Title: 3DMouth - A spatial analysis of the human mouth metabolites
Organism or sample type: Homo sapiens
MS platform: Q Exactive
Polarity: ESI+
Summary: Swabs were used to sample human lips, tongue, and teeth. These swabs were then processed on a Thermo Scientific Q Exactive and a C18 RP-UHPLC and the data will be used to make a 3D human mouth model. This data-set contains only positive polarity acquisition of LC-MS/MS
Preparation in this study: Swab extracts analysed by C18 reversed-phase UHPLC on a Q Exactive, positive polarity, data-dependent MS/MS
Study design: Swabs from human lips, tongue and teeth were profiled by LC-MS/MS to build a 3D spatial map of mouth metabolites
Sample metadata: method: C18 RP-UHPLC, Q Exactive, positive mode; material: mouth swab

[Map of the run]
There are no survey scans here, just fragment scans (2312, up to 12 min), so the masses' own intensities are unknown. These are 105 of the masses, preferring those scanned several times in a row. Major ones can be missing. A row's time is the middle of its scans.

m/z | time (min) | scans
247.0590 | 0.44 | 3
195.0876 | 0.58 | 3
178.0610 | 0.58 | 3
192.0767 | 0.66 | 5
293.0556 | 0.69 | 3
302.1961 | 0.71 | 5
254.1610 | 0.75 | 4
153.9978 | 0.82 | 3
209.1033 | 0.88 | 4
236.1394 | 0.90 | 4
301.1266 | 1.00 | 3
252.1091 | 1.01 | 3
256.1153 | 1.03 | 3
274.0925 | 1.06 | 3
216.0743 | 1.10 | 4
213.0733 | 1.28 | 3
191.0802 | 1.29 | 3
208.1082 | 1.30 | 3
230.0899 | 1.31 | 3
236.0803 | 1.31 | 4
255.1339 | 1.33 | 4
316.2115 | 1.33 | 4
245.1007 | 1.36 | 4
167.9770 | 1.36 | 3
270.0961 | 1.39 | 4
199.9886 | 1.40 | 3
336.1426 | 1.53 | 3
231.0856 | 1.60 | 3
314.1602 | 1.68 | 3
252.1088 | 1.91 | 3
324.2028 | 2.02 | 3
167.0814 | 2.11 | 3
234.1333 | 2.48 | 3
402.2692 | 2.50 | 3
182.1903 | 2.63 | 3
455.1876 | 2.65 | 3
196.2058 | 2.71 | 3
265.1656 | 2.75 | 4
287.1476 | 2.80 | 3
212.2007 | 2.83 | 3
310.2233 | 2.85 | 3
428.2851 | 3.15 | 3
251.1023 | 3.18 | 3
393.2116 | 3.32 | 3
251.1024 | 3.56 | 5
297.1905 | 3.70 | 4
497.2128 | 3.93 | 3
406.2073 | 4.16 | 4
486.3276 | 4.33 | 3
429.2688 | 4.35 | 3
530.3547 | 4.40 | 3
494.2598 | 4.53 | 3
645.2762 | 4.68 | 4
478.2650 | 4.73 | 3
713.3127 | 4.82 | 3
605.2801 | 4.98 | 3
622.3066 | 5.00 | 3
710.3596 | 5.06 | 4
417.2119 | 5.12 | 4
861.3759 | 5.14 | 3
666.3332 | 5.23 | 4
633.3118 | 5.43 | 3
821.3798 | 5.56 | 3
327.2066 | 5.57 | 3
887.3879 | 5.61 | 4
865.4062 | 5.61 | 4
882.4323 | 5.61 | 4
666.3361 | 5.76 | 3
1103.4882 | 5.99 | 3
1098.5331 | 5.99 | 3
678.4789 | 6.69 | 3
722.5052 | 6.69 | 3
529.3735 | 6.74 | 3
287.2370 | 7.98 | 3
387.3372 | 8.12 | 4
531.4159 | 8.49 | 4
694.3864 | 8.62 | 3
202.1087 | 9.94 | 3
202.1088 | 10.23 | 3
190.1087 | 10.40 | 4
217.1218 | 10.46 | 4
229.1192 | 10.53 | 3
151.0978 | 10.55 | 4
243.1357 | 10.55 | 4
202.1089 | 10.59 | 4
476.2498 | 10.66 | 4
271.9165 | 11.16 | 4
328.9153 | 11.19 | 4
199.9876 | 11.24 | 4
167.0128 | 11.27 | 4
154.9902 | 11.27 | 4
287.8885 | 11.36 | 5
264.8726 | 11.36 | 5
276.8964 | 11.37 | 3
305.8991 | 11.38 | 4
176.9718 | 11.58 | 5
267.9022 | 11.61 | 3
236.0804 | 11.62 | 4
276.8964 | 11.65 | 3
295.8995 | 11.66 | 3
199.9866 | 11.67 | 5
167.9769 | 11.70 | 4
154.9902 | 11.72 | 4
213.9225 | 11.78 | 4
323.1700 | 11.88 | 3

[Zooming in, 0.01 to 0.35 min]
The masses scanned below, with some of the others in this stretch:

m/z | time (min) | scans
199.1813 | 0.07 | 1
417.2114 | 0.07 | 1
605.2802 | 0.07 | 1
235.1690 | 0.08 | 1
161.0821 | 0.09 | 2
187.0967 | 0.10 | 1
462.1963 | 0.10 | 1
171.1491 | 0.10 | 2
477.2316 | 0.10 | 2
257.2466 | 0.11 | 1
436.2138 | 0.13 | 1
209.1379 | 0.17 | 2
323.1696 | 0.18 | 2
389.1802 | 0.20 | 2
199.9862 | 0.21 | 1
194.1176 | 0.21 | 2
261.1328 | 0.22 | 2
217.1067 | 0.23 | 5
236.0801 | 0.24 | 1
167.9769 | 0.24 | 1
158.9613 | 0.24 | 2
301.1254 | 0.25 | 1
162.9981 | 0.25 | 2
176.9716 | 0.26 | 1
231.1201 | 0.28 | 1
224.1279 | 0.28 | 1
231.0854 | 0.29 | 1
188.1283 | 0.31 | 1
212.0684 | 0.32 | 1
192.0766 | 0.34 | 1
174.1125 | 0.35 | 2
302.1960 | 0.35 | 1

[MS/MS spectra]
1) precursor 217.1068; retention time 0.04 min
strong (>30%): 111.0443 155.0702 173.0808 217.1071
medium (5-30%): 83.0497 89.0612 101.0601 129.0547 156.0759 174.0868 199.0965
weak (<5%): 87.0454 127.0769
Composition C10H17O5+; not identified further. Possibly formed in the source. Confidence 0.99.
Peaks: 83.0497 = C5H7O+ | 87.0454 = C4H7O2+ | 89.0612 = C4H9O2+ | 101.0601 = C5H9O2+ | 111.0443 = C6H7O2+ | 127.0769 = C7H11O2+ (C3H6O3 lost) | 129.0547 = C6H9O3+ (C4H8O2 lost) | 173.0808 = C8H13O4+ (C2H4O lost) | 199.0965 = C10H15O4+ (H2O lost) | 217.1071 = precursor

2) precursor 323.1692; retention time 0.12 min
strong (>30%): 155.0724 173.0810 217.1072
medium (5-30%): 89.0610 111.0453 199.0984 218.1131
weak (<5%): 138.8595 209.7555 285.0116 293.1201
Composition C14H27O8+; not identified further. Confidence 0.98.
Peaks: 89.0610 = C4H9O2+ | 111.0453 = C6H7O2+ | 173.0810 = C8H13O4+ | 217.1072 = C10H17O5+

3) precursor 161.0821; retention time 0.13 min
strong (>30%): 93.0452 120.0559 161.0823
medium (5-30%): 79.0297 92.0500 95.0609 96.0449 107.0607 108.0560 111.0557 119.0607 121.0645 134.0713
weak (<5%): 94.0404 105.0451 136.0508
Composition C8H9N4+; not identified further. Confidence 1.00.
Peaks: 79.0297 = C4H3N2+ (C4H6N2 lost) | 92.0500 = C6H6N+ (C2H3N3 lost) | 93.0452 = C5H5N2+ (C3H4N2 lost) | 94.0404 = C4H4N3+ (C4H5N lost) | 95.0609 = C5H7N2+ (C3H2N2 lost) | 105.0451 = C6H5N2+ (C2H4N2 lost) | 107.0607 = C6H7N2+ (C2H2N2 lost) | 108.0560 = C5H6N3+ (C3H3N lost) | 119.0607 = C7H7N2+ (CH2N2 lost) | 120.0559 = C6H6N3+ (C2H3N lost) | 134.0713 = C7H8N3+ (HCN lost) | 161.0823 = precursor

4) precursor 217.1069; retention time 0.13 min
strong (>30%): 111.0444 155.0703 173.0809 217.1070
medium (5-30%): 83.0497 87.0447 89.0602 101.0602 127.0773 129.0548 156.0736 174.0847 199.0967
Composition C10H17O5+; not identified further. Possibly formed in the source. Confidence 0.99.
Peaks: 83.0497 = C5H7O+ | 87.0447 = C4H7O2+ | 89.0602 = C4H9O2+ | 101.0602 = C5H9O2+ | 111.0444 = C6H7O2+ | 127.0773 = C7H11O2+ (C3H6O3 lost) | 129.0548 = C6H9O3+ (C4H8O2 lost) | 173.0809 = C8H13O4+ (C2H4O lost) | 199.0967 = C10H15O4+ (H2O lost) | 217.1070 = precursor

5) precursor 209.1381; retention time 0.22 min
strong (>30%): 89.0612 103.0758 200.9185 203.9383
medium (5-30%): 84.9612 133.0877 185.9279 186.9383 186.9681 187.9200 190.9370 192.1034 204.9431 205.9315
Composition C9H21O5+; not identified further. Much of the strong signal is not assigned to this ion.

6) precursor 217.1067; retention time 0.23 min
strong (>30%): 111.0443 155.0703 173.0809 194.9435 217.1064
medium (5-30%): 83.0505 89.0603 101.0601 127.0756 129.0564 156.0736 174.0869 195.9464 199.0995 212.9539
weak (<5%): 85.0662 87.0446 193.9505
Composition C10H17O5+; not identified further. Confidence 0.99.
Peaks: 83.0505 = C5H7O+ | 85.0662 = C5H9O+ | 87.0446 = C4H7O2+ | 89.0603 = C4H9O2+ | 101.0601 = C5H9O2+ | 111.0443 = C6H7O2+ | 127.0756 = C7H11O2+ (C3H6O3 lost) | 129.0564 = C6H9O3+ (C4H8O2 lost) | 173.0809 = C8H13O4+ (C2H4O lost) | 217.1064 = precursor

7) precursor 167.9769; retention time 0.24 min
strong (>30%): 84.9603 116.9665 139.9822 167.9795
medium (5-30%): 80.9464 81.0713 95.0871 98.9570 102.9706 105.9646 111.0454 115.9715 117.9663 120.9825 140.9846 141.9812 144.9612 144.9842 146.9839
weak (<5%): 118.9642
Likely inorganic or metal-containing ion. Confidence 0.80.

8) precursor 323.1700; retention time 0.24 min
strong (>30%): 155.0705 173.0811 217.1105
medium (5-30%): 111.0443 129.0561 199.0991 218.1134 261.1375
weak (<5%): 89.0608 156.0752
Composition C14H27O8+; not identified further. Confidence 0.98. Likely class: Fatty Acyls.
Peaks: 89.0608 = C4H9O2+ | 111.0443 = C6H7O2+ | 129.0561 = C6H9O3+ | 173.0811 = C8H13O4+

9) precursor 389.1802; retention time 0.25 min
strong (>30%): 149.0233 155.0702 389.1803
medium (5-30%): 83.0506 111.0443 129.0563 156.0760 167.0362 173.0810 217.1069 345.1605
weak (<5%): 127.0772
Tentatively 1,4,7,14,17-pentaoxacyclotricosane-8,13,18,23-tetrone, O=C1CCCCC(=O)OCCOC(=O)CCCCC(=O)OCCOCCO1 (C18H28O9, [M+H]+). Confidence 0.65.
Peaks: 83.0506 = C5H7O+ | 111.0443 = C6H7O2+ | 127.0772 = C7H11O2+ | 129.0563 = C6H9O3+ | 149.0233 = C8H5O3+ | 173.0810 = C8H13O4+ | 217.1069 = C10H17O5+ | 389.1803 = precursor
Candidates for C18H28O9 [M+H]+, with the chance of each: 1,4,7,14,17-pentaoxacyclotricosane-8,13,18,23-tetrone, O=C1CCCCC(=O)OCCOC(=O)CCCCC(=O)OCCOCCO1 (0.65) | other (0.35)

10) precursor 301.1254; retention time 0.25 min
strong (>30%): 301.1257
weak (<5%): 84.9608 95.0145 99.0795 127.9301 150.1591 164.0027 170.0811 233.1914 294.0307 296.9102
Tentative composition C12H22NaO7+. This scan alone may not settle the call.

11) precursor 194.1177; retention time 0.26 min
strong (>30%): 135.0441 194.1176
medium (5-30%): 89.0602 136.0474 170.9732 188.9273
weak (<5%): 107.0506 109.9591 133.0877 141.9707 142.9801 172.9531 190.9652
Composition C11H16NO2+; not identified further. Confidence 0.90.
Peaks: 107.0506 = C7H7O+ (C4H9NO lost) | 135.0441 = C8H7O2+ (C3H9N lost) | 194.1176 = precursor

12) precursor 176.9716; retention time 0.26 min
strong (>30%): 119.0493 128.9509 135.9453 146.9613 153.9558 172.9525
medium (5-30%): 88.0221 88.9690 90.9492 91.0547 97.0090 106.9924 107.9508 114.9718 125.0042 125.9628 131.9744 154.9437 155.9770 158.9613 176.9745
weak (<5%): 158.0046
Likely inorganic or metal-containing ion. Confidence 0.80.

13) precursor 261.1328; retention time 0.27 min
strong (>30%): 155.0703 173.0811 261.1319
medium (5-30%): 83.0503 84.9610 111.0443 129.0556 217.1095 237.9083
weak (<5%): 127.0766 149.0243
Reads as magnesium adduct ion (MgC12H19N3O2+). Confidence 0.65.

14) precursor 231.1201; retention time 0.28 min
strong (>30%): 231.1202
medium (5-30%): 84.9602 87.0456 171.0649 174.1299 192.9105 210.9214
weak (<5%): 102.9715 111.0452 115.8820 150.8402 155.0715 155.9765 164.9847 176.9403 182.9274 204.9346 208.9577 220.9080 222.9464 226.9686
Tentative composition C9H20NaO5+. This scan alone may not settle the call.

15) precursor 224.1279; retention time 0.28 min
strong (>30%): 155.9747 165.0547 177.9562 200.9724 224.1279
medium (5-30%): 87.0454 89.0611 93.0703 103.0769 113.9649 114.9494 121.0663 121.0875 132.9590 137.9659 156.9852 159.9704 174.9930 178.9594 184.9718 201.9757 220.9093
Tentative composition C12H18NO3+. This scan alone may not settle the call. Much of the strong signal is not assigned to this ion.

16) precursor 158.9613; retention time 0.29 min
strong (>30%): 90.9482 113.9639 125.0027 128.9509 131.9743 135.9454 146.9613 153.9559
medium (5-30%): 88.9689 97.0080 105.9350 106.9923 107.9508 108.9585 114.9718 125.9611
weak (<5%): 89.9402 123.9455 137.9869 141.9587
Likely salt cluster ion. Confidence 0.80.

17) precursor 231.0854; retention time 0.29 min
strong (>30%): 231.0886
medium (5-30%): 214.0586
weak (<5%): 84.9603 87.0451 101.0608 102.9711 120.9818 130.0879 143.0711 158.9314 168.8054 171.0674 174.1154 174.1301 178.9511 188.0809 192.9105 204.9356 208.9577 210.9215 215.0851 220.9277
Tentative composition C9H12N4NaO2+. Another ion of the same compound would help confirm this.

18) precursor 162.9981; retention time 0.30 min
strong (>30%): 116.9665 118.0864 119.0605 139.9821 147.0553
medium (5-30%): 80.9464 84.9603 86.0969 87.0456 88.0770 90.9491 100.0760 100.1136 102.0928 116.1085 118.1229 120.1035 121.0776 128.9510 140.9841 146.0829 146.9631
Likely inorganic or metal-containing ion. This scan alone may not settle the call. Confidence 0.78.

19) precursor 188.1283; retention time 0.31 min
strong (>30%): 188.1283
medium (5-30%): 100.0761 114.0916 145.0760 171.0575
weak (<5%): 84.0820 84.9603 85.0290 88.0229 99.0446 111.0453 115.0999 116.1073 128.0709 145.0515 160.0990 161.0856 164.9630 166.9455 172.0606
Tentative composition C9H18NO3+. Confidence 0.75.
Peaks: 84.0820 = C5H10N+ | 85.0290 = C4H5O2+ | 99.0446 = C5H7O2+ (C4H11NO lost) | 100.0761 = C5H10NO+ (C4H8O2 lost) | 111.0453 = C6H7O2+ | 114.0916 = C6H12NO+ (C3H6O2 lost) | 116.1073 = C6H14NO+ (C3H4O2 lost) | 128.0709 = C6H10NO2+ (C3H8O lost) | 160.0990 = C7H14NO3+ (C2H4 lost) | 188.1283 = precursor

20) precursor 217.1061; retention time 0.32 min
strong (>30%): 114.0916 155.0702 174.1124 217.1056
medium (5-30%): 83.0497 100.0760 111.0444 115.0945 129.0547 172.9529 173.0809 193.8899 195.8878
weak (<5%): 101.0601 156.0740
Tentative composition C10H17O5+.

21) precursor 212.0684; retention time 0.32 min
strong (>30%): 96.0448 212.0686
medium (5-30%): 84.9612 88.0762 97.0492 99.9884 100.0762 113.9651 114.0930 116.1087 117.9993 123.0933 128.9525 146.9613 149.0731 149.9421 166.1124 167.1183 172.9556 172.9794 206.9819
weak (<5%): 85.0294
Tentative composition C8H15KNO3+. Another ion of the same compound would help confirm this. Confidence 0.89.
Peaks: 85.0294 = C4H5O2+ | 88.0762 = C4H10NO+ | 96.0448 = C5H6NO+ | 100.0762 = C5H10NO+ | 114.0930 = C6H12NO+ (C2H3KO2 lost) | 116.1087 = C6H14NO+ (C2HKO2 lost) | 212.0686 = precursor

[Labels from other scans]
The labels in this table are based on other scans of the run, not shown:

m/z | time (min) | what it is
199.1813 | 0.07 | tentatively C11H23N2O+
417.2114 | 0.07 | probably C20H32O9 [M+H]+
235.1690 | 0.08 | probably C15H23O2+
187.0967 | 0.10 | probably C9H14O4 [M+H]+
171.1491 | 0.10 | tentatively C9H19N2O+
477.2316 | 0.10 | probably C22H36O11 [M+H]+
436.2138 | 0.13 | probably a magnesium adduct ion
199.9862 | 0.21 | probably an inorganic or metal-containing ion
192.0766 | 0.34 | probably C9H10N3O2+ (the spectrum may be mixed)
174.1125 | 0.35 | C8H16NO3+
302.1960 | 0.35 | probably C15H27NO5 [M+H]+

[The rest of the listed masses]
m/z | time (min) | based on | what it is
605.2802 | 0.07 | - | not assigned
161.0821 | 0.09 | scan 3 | C8H9N4+
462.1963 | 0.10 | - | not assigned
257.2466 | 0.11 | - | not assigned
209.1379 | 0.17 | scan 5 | probably C9H21O5+ (the spectrum may be mixed)
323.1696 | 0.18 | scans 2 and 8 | C14H27O8+
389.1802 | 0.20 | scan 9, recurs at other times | tentatively 1,4,7,14,17-pentaoxacyclotricosane-8,13,18,23-tetrone, C18H28O9 [M+H]+, usually a lab contaminant (perhaps background, or a peak's tail)
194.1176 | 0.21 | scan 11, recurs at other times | C11H16NO2+ (perhaps background, or a peak's tail)
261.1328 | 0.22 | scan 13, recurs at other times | probably a magnesium adduct ion (perhaps background, or a peak's tail)
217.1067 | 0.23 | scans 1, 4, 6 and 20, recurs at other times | C10H17O5+ (perhaps background, or a peak's tail)
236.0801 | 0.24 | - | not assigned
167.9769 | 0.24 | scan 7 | probably an inorganic or metal-containing ion
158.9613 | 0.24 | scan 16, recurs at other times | probably a salt cluster ion (perhaps background, or a peak's tail)
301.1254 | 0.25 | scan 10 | tentatively C12H22NaO7+
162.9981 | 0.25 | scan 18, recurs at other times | probably an inorganic or metal-containing ion (perhaps background, or a peak's tail)
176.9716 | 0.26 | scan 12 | probably an inorganic or metal-containing ion
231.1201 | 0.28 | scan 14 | tentatively C9H20NaO5+
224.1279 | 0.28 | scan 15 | tentatively C12H18NO3+ (the spectrum may be mixed)
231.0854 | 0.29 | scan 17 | tentatively C9H12N4NaO2+
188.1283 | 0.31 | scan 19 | tentatively C9H18NO3+
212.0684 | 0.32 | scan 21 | tentatively C8H15KNO3+